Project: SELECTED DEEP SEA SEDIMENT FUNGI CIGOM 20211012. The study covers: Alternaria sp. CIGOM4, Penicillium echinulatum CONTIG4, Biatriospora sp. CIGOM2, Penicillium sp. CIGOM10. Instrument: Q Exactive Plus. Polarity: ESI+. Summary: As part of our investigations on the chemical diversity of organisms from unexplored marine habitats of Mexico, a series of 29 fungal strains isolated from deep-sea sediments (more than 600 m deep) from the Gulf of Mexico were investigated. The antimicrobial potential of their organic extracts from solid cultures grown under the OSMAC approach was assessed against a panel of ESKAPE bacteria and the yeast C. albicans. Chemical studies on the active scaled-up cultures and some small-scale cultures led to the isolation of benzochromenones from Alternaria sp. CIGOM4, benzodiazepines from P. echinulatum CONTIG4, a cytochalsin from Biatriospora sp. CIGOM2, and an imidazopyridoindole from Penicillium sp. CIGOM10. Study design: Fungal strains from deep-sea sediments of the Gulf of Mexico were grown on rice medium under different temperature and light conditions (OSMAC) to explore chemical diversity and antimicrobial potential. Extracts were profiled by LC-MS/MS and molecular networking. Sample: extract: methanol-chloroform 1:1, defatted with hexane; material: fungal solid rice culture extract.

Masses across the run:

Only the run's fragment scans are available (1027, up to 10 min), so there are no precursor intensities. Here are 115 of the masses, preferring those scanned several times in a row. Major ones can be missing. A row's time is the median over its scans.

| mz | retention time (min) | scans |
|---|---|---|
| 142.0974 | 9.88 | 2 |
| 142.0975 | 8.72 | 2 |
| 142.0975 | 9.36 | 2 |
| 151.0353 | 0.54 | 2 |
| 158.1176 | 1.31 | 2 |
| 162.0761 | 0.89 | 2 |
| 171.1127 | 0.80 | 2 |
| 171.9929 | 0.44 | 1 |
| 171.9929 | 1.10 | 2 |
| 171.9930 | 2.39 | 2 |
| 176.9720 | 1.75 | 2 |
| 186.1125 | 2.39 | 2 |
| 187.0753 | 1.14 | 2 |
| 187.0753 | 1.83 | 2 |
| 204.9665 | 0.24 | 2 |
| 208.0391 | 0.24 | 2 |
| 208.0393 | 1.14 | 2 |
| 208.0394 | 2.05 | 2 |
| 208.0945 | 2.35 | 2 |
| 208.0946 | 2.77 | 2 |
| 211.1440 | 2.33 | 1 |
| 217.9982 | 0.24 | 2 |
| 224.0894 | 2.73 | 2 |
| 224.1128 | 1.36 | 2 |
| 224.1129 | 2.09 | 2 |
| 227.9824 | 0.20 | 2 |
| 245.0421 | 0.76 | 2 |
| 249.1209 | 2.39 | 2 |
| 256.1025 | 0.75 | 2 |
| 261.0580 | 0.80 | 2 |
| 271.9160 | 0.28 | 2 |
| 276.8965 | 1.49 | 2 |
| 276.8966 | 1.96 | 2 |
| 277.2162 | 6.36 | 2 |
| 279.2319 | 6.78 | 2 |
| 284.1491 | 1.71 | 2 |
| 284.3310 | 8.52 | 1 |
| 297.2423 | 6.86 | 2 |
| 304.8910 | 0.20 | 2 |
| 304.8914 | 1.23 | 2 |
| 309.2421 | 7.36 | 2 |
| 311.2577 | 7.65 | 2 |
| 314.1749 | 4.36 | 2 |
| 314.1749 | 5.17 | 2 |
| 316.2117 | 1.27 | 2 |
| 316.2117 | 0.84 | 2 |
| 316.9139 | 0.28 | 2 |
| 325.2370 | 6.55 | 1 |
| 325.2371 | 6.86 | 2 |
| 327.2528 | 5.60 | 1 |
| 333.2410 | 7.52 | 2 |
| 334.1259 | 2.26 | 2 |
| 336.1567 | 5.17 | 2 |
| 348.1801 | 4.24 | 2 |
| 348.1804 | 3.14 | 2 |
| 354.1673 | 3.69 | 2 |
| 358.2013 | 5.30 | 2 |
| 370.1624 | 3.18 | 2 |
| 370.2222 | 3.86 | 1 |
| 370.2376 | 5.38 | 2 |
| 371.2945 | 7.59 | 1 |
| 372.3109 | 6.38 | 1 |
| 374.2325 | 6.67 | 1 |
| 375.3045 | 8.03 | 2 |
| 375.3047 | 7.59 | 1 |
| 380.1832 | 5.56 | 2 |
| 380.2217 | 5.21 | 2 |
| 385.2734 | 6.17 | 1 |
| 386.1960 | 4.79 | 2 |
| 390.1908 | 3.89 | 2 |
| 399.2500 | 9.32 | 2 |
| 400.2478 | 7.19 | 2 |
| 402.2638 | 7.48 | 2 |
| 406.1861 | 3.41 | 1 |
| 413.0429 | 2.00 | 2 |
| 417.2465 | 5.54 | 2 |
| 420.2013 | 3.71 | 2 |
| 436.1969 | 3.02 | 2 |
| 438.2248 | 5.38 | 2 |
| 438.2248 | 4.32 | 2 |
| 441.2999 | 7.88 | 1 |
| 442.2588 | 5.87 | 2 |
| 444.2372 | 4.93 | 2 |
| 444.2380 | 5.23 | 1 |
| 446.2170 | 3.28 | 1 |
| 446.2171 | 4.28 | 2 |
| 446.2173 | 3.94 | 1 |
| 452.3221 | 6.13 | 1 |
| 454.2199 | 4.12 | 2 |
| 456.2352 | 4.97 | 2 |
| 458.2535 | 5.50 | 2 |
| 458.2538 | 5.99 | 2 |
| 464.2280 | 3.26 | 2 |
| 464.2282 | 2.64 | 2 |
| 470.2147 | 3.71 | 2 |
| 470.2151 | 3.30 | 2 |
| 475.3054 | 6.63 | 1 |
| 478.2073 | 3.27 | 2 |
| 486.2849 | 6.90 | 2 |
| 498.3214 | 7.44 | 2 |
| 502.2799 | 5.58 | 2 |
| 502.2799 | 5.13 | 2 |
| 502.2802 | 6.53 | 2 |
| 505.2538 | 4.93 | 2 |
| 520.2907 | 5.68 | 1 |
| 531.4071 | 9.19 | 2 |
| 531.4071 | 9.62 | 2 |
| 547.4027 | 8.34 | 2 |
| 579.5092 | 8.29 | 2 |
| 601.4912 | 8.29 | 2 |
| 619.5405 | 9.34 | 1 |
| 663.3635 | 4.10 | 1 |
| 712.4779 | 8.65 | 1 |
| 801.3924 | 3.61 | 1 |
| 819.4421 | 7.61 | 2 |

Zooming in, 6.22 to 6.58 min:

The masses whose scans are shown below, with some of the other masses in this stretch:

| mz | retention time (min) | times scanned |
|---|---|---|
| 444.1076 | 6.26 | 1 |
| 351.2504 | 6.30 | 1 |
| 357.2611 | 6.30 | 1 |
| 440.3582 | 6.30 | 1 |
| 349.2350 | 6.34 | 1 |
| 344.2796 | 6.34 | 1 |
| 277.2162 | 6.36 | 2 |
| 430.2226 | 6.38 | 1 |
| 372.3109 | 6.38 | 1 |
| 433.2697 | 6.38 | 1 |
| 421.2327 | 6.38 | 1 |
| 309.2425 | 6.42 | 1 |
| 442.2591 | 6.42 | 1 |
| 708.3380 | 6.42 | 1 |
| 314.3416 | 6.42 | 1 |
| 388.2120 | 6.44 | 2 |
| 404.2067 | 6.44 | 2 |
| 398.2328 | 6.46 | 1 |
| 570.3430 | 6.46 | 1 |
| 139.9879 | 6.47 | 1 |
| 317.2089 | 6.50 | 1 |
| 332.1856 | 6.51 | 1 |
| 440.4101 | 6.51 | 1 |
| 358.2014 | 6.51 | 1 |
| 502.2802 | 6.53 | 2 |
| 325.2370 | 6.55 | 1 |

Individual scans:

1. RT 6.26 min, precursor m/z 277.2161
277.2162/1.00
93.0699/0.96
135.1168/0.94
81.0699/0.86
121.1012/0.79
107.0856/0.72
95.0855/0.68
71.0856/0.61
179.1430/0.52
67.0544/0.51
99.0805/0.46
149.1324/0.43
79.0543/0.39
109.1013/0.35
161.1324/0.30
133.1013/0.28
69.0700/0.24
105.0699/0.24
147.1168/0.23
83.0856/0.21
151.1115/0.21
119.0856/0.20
Composition C18H29O2+; not identified further.
Annotated peaks:
277.2162 precursor
179.1430 C12H19O+ (loss of C6H10O)
151.1115 C10H15O+
149.1324 C11H17+
147.1168 C11H15+
135.1168 C10H15+
133.1013 C10H13+
121.1012 C9H13+
119.0856 C9H11+
109.1013 C8H13+
107.0856 C8H11+
105.0699 C8H9+
99.0805 C6H11O+
95.0855 C7H11+
93.0699 C7H9+
83.0856 C6H11+
81.0699 C6H9+
79.0543 C6H7+
71.0856 C5H11+
69.0700 C5H9+
67.0544 C5H7+

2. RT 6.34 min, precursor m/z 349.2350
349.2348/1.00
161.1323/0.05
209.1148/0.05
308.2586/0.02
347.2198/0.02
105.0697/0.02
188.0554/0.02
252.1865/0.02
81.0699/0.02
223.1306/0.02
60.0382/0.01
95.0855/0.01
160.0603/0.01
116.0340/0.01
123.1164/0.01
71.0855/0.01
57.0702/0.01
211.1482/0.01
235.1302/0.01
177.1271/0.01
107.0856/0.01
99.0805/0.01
Best ion formula, uncertain: C19H34NaO4+.
Annotated peaks:
349.2348 precursor
235.1302 C12H20NaO3+
223.1306 C11H20NaO3+
211.1482 C16H19+
209.1148 C10H18NaO3+
177.1271 C12H17O+
123.1164 C9H15+
107.0856 C8H11+
105.0697 C8H9+
99.0805 C6H11O+
95.0855 C7H11+
81.0699 C6H9+
71.0855 C5H11+
57.0702 C4H9+

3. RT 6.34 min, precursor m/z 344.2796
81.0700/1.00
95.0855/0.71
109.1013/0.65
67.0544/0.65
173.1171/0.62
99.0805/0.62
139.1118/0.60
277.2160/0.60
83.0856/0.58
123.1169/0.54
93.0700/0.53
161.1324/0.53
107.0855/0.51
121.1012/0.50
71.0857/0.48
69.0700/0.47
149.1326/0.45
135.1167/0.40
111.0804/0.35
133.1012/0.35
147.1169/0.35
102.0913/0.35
Composition C19H38NO4+; not identified further.
Annotated peaks:
277.2160 C18H29O2+
149.1326 C11H17+
147.1169 C11H15+
139.1118 C9H15O+
135.1167 C10H15+
133.1012 C10H13+
123.1169 C9H15+
121.1012 C9H13+
111.0804 C7H11O+
109.1013 C8H13+
107.0855 C8H11+
99.0805 C6H11O+
95.0855 C7H11+
93.0700 C7H9+
83.0856 C6H11+
81.0700 C6H9+
71.0857 C5H11+
69.0700 C5H9+
67.0544 C5H7+

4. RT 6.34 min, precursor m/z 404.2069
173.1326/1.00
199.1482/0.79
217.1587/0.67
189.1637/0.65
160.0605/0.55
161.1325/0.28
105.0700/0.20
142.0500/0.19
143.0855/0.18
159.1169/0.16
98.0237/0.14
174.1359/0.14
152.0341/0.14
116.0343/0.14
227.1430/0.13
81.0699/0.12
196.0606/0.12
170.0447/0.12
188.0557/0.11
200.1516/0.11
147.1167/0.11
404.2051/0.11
Ion C22H30NO6+, likely [M+H]+ of C22H29NO6; structure open.
Annotated peaks:
404.2051 precursor
227.1430 C16H19O+
217.1587 C15H21O+
199.1482 C15H19+
196.0606 C9H10NO4+
189.1637 C14H21+
188.0557 C7H10NO5+
170.0447 C7H8NO4+
160.0605 C6H10NO4+
152.0341 C7H6NO3+
147.1167 C11H15+
143.0855 C11H11+
142.0500 C6H8NO3+
116.0343 C4H6NO3+
105.0700 C8H9+
98.0237 C4H4NO2+
81.0699 C6H9+

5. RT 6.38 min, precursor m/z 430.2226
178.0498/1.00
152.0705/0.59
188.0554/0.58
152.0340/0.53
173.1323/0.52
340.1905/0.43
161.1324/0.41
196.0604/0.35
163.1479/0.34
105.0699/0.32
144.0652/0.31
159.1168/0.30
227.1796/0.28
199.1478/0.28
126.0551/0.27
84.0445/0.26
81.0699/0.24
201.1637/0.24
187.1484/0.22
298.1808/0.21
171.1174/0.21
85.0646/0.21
Ion C24H32NO6+, likely [M+H]+ of C24H31NO6; structure open.
Annotated peaks:
340.1905 C21H26NO3+ (loss of C3H6O3)
298.1808 C19H24NO2+
227.1796 C17H23+
201.1637 C15H21+
199.1478 C15H19+
196.0604 C9H10NO4+
188.0554 C7H10NO5+
187.1484 C14H19+
178.0498 C9H8NO3+
171.1174 C13H15+
163.1479 C12H19+
152.0705 C8H10NO2+
152.0340 C7H6NO3+
144.0652 C6H10NO3+
126.0551 C6H8NO2+
105.0699 C8H9+
85.0646 C5H9O+
84.0445 C4H6NO+
81.0699 C6H9+

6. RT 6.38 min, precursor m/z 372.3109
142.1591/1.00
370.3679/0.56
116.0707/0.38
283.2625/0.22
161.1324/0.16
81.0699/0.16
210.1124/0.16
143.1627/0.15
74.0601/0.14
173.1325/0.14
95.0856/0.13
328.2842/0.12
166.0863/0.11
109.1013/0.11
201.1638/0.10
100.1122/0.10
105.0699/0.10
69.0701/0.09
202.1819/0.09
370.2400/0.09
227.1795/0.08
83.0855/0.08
Best ion formula, uncertain: C21H42NO4+.
Annotated peaks:
328.2842 C19H38NO3+ (loss of C2H4O)
283.2625 C18H35O2+ (loss of C3H7NO2)
201.1638 C15H21+
166.0863 C9H12NO2+
142.1591 C9H20N+
116.0707 C5H10NO2+
109.1013 C8H13+
105.0699 C8H9+
100.1122 C6H14N+
95.0856 C7H11+
83.0855 C6H11+
81.0699 C6H9+
74.0601 C3H8NO+
69.0701 C5H9+
Candidates for C21H38O4 [M+NH4]+, with the chance of each:
Rioprostil, CCCCC(C)(O)CC=CC1C(O)CC(=O)C1CCCCCCCO: 7%
not listed: 93%

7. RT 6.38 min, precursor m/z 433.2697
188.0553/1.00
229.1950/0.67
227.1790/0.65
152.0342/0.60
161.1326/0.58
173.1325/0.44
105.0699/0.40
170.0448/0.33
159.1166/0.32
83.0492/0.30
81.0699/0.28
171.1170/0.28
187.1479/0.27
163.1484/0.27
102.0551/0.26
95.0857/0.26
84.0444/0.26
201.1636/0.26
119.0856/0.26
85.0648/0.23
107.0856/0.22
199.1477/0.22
Ion C24H37N2O5+, likely [M+NH4]+ of C24H33NO5; structure open.
Annotated peaks:
229.1950 C17H25+
227.1790 C17H23+
201.1636 C15H21+
199.1477 C15H19+
188.0553 C7H10NO5+
187.1479 C14H19+
171.1170 C13H15+
170.0448 C7H8NO4+
163.1484 C12H19+
152.0342 C7H6NO3+
119.0856 C9H11+
107.0856 C8H11+
105.0699 C8H9+
102.0551 C4H8NO2+
95.0857 C7H11+
85.0648 C5H9O+
84.0444 C4H6NO+
83.0492 C5H7O+
81.0699 C6H9+

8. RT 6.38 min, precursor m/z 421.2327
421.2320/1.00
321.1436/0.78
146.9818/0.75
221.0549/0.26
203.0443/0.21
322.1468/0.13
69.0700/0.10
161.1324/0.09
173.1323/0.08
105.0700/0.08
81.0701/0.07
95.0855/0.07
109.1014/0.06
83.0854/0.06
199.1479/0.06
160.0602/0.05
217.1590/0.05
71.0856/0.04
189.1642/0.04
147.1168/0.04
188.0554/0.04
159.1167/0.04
Ion C18H39NaO7P+, likely [M+Na]+ of C18H39O7P; structure open. Likely class: Organic phosphoric acids and derivatives.
Annotated peaks:
421.2320 precursor
321.1436 C12H27NaO6P+
221.0549 C6H15NaO5P+
217.1590 C15H21O+
203.0443 C6H13NaO4P+
199.1479 C15H19+
189.1642 C14H21+
147.1168 C11H15+
146.9818 C2H5NaO4P+
109.1014 C8H13+
105.0700 C8H9+
95.0855 C7H11+
83.0854 C6H11+
81.0701 C6H9+
71.0856 C5H11+
69.0700 C5H9+
Candidates for C18H39O7P [M+Na]+, with the chance of each:
Tri(butoxyethyl)phosphate, CCCCOCCOP(=O)(OCCOCCCC)OCCOCCCC: 16%
not listed: 84%

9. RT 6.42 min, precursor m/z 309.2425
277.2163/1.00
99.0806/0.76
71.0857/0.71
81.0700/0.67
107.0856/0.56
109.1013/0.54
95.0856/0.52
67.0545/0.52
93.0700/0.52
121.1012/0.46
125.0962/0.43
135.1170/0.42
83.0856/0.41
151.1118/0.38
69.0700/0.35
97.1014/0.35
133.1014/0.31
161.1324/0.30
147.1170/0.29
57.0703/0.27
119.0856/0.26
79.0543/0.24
Tentatively the lipid FA 18:3;O methyl ester (C19H32O3, [M+H]+).
Annotated peaks:
277.2163 C18H29O2+ (loss of CH4O)
151.1118 C10H15O+
147.1170 C11H15+
135.1170 C10H15+
133.1014 C10H13+
125.0962 C8H13O+
121.1012 C9H13+
119.0856 C9H11+
109.1013 C8H13+
107.0856 C8H11+
99.0806 C6H11O+
97.1014 C7H13+
95.0856 C7H11+
93.0700 C7H9+
83.0856 C6H11+
81.0700 C6H9+
79.0543 C6H7+
71.0857 C5H11+
69.0700 C5H9+
67.0545 C5H7+
57.0703 C4H9+

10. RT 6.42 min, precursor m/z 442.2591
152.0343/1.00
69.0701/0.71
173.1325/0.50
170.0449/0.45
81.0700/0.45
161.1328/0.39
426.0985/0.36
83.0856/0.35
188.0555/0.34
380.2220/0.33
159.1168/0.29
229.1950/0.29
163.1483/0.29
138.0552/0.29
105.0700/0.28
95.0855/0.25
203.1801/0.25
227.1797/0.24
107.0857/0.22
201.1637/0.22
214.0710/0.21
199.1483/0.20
Ion C26H36NO5+, likely [M+H]+ of C26H35NO5; structure open.
Annotated peaks:
380.2220 C24H30NO3+ (loss of C2H6O2)
229.1950 C17H25+
227.1797 C17H23+
214.0710 C9H12NO5+
203.1801 C15H23+
201.1637 C15H21+
199.1483 C15H19+
188.0555 C7H10NO5+
170.0449 C7H8NO4+
163.1483 C12H19+
152.0343 C7H6NO3+
138.0552 C7H8NO2+
107.0857 C8H11+
105.0700 C8H9+
95.0855 C7H11+
83.0856 C6H11+
81.0700 C6H9+
69.0701 C5H9+

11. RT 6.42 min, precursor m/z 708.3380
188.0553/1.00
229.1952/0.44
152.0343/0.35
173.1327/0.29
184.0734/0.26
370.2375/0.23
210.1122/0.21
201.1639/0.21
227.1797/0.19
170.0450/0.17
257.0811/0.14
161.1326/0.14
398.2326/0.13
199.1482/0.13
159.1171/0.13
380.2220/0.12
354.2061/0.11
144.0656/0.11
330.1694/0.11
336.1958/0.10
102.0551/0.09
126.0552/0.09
By mass alone: 170.0450 C7H8NO4+, 144.0656 C6H10NO3+, 126.0552 C6H8NO2+, 102.0551 C4H8NO2+. Formula candidates: C39H50NO11+, score 0.50.

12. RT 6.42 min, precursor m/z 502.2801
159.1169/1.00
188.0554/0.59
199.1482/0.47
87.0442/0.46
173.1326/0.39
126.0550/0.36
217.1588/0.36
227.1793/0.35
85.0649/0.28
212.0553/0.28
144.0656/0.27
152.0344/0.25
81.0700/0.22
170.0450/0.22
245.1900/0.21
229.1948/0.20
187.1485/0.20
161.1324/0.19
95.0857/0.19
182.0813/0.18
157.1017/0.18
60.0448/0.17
Ion C28H40NO7+, likely [M+H]+ of C28H39NO7; structure open.
Annotated peaks:
245.1900 C17H25O+
229.1948 C17H25+
227.1793 C17H23+
217.1588 C15H21O+
212.0553 C9H10NO5+
199.1482 C15H19+
188.0554 C7H10NO5+
187.1485 C14H19+
182.0813 C9H12NO3+
170.0450 C7H8NO4+
157.1017 C12H13+
152.0344 C7H6NO3+
144.0656 C6H10NO3+
126.0550 C6H8NO2+
95.0857 C7H11+
87.0442 C4H7O2+
85.0649 C5H9O+
81.0700 C6H9+
60.0448 C2H6NO+

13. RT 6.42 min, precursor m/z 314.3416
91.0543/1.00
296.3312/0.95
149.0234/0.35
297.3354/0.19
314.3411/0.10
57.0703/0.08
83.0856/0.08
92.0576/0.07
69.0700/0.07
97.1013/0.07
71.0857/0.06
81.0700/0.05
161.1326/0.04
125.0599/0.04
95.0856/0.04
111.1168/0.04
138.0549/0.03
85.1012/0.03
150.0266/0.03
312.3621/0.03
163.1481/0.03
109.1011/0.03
Ion C20H44NO+, likely [M+H]+ of C20H43NO; structure open.

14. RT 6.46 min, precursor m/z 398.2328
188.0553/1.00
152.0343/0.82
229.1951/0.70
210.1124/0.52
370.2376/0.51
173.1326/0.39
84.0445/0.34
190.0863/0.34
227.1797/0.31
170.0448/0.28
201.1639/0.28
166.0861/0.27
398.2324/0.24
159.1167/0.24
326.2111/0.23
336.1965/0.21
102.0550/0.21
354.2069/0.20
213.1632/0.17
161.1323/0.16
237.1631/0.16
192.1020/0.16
Ion C24H32NO4+, likely [M+H]+ of C24H31NO4; structure open. Likely class: Pyrrolines.
Annotated peaks:
398.2324 precursor
370.2376 C23H32NO3+ (loss of CO)
354.2069 C22H28NO3+ (loss of C2H4O)
336.1965 C22H26NO2+ (loss of C2H6O2)
326.2111 C21H28NO2+ (loss of C3H4O2)
237.1631 C18H21+
229.1951 C17H25+
227.1797 C17H23+
213.1632 C16H21+
210.1124 C11H16NO3+
201.1639 C15H21+
192.1020 C11H14NO2+
190.0863 C11H12NO2+
170.0448 C7H8NO4+
166.0861 C9H12NO2+
152.0343 C7H6NO3+
102.0550 C4H8NO2+
84.0445 C4H6NO+
Candidates for C24H31NO4 [M+H]+, with the chance of each:
Altercrasin E, CC=CC1C=C2C=CC3CC(C)CCC3C2(C)C(=O)C12C(=O)NC(C(C)O)C2=O: 15%
CC=CC=CC1C=CC2CC(C)C=CC2C1(C)C(O)=C1C(=O)NC(C(C)O)C1=O (in silico): 10%
not listed: 75%

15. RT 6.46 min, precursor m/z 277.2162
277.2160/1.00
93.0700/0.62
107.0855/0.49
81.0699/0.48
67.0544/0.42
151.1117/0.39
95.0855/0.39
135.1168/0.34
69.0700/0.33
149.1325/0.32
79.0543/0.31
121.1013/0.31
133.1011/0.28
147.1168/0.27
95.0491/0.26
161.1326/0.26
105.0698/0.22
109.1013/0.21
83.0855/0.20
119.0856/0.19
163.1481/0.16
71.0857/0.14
Composition C18H29O2+; not identified further. May be an in-source fragment.
Annotated peaks:
277.2160 precursor
163.1481 C12H19+
151.1117 C10H15O+
149.1325 C11H17+
147.1168 C11H15+
135.1168 C10H15+
133.1011 C10H13+
121.1013 C9H13+
119.0856 C9H11+
109.1013 C8H13+
107.0855 C8H11+
105.0698 C8H9+
95.0855 C7H11+
95.0491 C6H7O+
93.0700 C7H9+
83.0855 C6H11+
81.0699 C6H9+
79.0543 C6H7+
71.0857 C5H11+
69.0700 C5H9+
67.0544 C5H7+

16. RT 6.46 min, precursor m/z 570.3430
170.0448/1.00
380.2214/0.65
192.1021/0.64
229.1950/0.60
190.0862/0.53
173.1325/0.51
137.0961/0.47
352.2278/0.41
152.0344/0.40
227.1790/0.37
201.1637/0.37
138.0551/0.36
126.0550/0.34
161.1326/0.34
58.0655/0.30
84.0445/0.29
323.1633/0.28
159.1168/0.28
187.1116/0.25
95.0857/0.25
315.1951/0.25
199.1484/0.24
Formula candidates: C33H48NO7+, score 0.73. If C33H48NO7+: assigned ions: 380.2214 C24H30NO3+, 352.2278 C23H30NO2+, 323.1633 C21H23O3+, 315.1951 C20H27O3+, 229.1950 C17H25+, 227.1790 C17H23+, 201.1637 C15H21+, 199.1484 C15H19+, 192.1021 C11H14NO2+, 190.0862 C11H12NO2+, 187.1116 C13H15O+, 170.0448 C7H8NO4+, 152.0344 C7H6NO3+, 138.0551 C7H8NO2+, 137.0961 C9H13O+, 126.0550 C6H8NO2+, 95.0857 C7H11+, 84.0445 C4H6NO+, 58.0655 C3H8N+.

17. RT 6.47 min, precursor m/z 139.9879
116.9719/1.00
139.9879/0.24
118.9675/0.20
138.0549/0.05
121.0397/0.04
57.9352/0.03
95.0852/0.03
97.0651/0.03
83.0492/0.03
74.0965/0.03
Reads as inorganic or metal-containing ion.

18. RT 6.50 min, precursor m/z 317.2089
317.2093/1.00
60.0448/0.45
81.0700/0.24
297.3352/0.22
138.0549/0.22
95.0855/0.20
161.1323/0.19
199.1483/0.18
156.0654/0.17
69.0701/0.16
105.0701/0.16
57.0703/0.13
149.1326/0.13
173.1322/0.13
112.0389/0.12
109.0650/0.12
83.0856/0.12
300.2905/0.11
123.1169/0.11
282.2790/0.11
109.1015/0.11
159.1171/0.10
By mass alone: 156.0654 C7H10NO3+, 149.1326 C11H17+, 123.1169 C9H15+, 112.0389 C5H6NO2+, 109.1015 C8H13+, 109.0650 C7H9O+, 105.0701 C8H9+, 95.0855 C7H11+, 83.0856 C6H11+, 81.0700 C6H9+, 69.0701 C5H9+, 60.0448 C2H6NO+, 57.0703 C4H9+.

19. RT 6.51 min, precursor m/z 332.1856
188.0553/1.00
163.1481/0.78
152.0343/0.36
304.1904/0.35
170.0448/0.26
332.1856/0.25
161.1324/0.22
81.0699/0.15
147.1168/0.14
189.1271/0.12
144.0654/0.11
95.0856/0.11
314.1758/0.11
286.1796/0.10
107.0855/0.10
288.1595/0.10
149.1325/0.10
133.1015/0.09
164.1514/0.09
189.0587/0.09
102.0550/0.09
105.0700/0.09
Composition C19H26NO4+; not identified further.
Annotated peaks:
332.1856 precursor
314.1758 C19H24NO3+ (loss of H2O)
304.1904 C18H26NO3+ (loss of CO)
288.1595 C17H22NO3+ (loss of C2H4O)
286.1796 C18H24NO2+ (loss of CH2O2)
189.1271 C13H17O+
170.0448 C7H8NO4+
163.1481 C12H19+
152.0343 C7H6NO3+
149.1325 C11H17+
147.1168 C11H15+
144.0654 C6H10NO3+
133.1015 C10H13+
107.0855 C8H11+
105.0700 C8H9+
102.0550 C4H8NO2+
95.0856 C7H11+
81.0699 C6H9+

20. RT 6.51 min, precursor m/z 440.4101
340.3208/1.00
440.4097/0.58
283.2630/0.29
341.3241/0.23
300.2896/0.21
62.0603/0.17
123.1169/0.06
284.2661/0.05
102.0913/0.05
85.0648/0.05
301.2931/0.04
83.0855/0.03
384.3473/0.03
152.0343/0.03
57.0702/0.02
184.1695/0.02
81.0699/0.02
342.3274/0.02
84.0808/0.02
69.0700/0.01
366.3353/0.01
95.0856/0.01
Ion C27H54NO3+, likely [M+H]+ of C27H53NO3; structure open.
Annotated peaks:
440.4097 precursor
340.3208 C21H42NO2+
300.2896 C18H38NO2+
283.2630 C18H35O2+
123.1169 C9H15+
102.0913 C5H12NO+
85.0648 C5H9O+
62.0603 C2H8NO+
Candidates for C27H53NO3 [M+H]+, with the chance of each:
CCCCCCCCCCCCCCCC(=O)OCCN1C(C)(C)CC(O)CC1(C)C (in silico): 20%
not listed: 80%

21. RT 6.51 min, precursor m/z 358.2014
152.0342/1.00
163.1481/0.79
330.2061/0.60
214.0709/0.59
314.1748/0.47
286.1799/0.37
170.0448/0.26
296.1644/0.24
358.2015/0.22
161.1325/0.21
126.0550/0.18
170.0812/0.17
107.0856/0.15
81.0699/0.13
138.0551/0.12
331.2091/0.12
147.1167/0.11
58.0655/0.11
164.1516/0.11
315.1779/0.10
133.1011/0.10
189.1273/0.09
Composition C21H28NO4+; not identified further. May be an in-source fragment.
Annotated peaks:
358.2015 precursor
330.2061 C20H28NO3+ (loss of CO)
314.1748 C19H24NO3+ (loss of C2H4O)
296.1644 C19H22NO2+ (loss of C2H6O2)
286.1799 C18H24NO2+ (loss of C3H4O2)
189.1273 C13H17O+
170.0812 C8H12NO3+
170.0448 C7H8NO4+
163.1481 C12H19+
152.0342 C7H6NO3+
147.1167 C11H15+
138.0551 C7H8NO2+
133.1011 C10H13+
126.0550 C6H8NO2+
107.0856 C8H11+
81.0699 C6H9+
58.0655 C3H8N+

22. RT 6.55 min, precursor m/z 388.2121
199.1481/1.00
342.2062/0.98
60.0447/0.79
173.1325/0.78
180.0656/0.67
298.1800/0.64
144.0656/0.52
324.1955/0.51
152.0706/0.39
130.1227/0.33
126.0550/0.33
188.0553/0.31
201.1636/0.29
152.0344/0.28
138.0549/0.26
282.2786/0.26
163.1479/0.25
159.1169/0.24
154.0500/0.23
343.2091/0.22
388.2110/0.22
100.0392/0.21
Composition C22H30NO5+; not identified further.
Annotated peaks:
388.2110 precursor
342.2062 C21H28NO3+ (loss of CH2O2)
324.1955 C21H26NO2+ (loss of CH2O2 + H2O)
298.1800 C19H24NO2+ (loss of C3H6O3)
201.1636 C15H21+
199.1481 C15H19+
188.0553 C7H10NO5+
180.0656 C9H10NO3+
163.1479 C12H19+
154.0500 C7H8NO3+
152.0706 C8H10NO2+
152.0344 C7H6NO3+
144.0656 C6H10NO3+
138.0549 C7H8NO2+
130.1227 C7H16NO+
126.0550 C6H8NO2+
100.0392 C4H6NO2+
60.0447 C2H6NO+

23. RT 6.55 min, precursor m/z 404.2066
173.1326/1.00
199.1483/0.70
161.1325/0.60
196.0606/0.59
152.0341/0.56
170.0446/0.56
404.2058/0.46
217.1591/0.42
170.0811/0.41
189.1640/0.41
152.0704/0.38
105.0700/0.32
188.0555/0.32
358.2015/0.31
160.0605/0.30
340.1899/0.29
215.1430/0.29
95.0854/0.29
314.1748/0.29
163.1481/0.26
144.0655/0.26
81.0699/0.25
Ion C22H30NO6+, likely [M+H]+ of C22H29NO6; structure open.
Annotated peaks:
404.2058 precursor
358.2015 C21H28NO4+ (loss of CH2O2)
340.1899 C21H26NO3+ (loss of CH2O2 + H2O)
314.1748 C19H24NO3+ (loss of C3H6O3)
217.1591 C15H21O+
215.1430 C15H19O+
199.1483 C15H19+
196.0606 C9H10NO4+
189.1640 C14H21+
188.0555 C7H10NO5+
170.0811 C8H12NO3+
170.0446 C7H8NO4+
163.1481 C12H19+
160.0605 C6H10NO4+
152.0704 C8H10NO2+
152.0341 C7H6NO3+
144.0655 C6H10NO3+
105.0700 C8H9+
95.0854 C7H11+
81.0699 C6H9+

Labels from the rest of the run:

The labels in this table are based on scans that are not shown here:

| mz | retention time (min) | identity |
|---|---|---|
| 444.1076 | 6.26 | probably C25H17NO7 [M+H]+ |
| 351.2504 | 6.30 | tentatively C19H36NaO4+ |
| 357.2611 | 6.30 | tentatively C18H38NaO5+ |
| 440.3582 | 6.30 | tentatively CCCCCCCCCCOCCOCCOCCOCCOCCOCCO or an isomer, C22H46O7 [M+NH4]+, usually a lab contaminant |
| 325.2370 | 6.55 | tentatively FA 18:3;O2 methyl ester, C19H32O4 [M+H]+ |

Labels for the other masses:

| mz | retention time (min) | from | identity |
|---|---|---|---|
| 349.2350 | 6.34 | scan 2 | tentatively C19H34NaO4+ |
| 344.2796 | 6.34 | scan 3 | C19H38NO4+ |
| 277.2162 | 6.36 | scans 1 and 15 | C18H29O2+ |
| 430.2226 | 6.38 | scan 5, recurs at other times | probably C24H31NO6 [M+H]+ (perhaps background, or a peak's tail) |
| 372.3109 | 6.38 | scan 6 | tentatively C21H42NO4+ |
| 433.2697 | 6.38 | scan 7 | probably C24H33NO5 [M+NH4]+ |
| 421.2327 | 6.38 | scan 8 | probably C18H39O7P [M+Na]+ |
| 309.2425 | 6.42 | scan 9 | tentatively FA 18:3;O methyl ester, C19H32O3 [M+H]+ |
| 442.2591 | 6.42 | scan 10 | probably C26H35NO5 [M+H]+ |
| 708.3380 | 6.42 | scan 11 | unknown |
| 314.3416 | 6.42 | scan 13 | probably C20H43NO [M+H]+ |
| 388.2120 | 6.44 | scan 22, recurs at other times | C22H30NO5+ (perhaps background, or a peak's tail) |
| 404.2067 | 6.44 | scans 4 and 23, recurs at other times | probably C22H29NO6 [M+H]+ (perhaps background, or a peak's tail) |
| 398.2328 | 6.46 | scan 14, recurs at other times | probably C24H31NO4 [M+H]+ (perhaps background, or a peak's tail) |
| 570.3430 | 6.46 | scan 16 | unknown |
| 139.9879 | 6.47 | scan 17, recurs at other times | probably an inorganic or metal-containing ion (perhaps background, or a peak's tail) |
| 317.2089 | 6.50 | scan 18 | unknown |
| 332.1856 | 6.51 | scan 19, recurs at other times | C19H26NO4+ (perhaps background, or a peak's tail) |
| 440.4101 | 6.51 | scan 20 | probably C27H53NO3 [M+H]+ |
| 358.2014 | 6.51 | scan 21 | C21H28NO4+ |
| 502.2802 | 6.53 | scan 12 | probably C28H39NO7 [M+H]+ |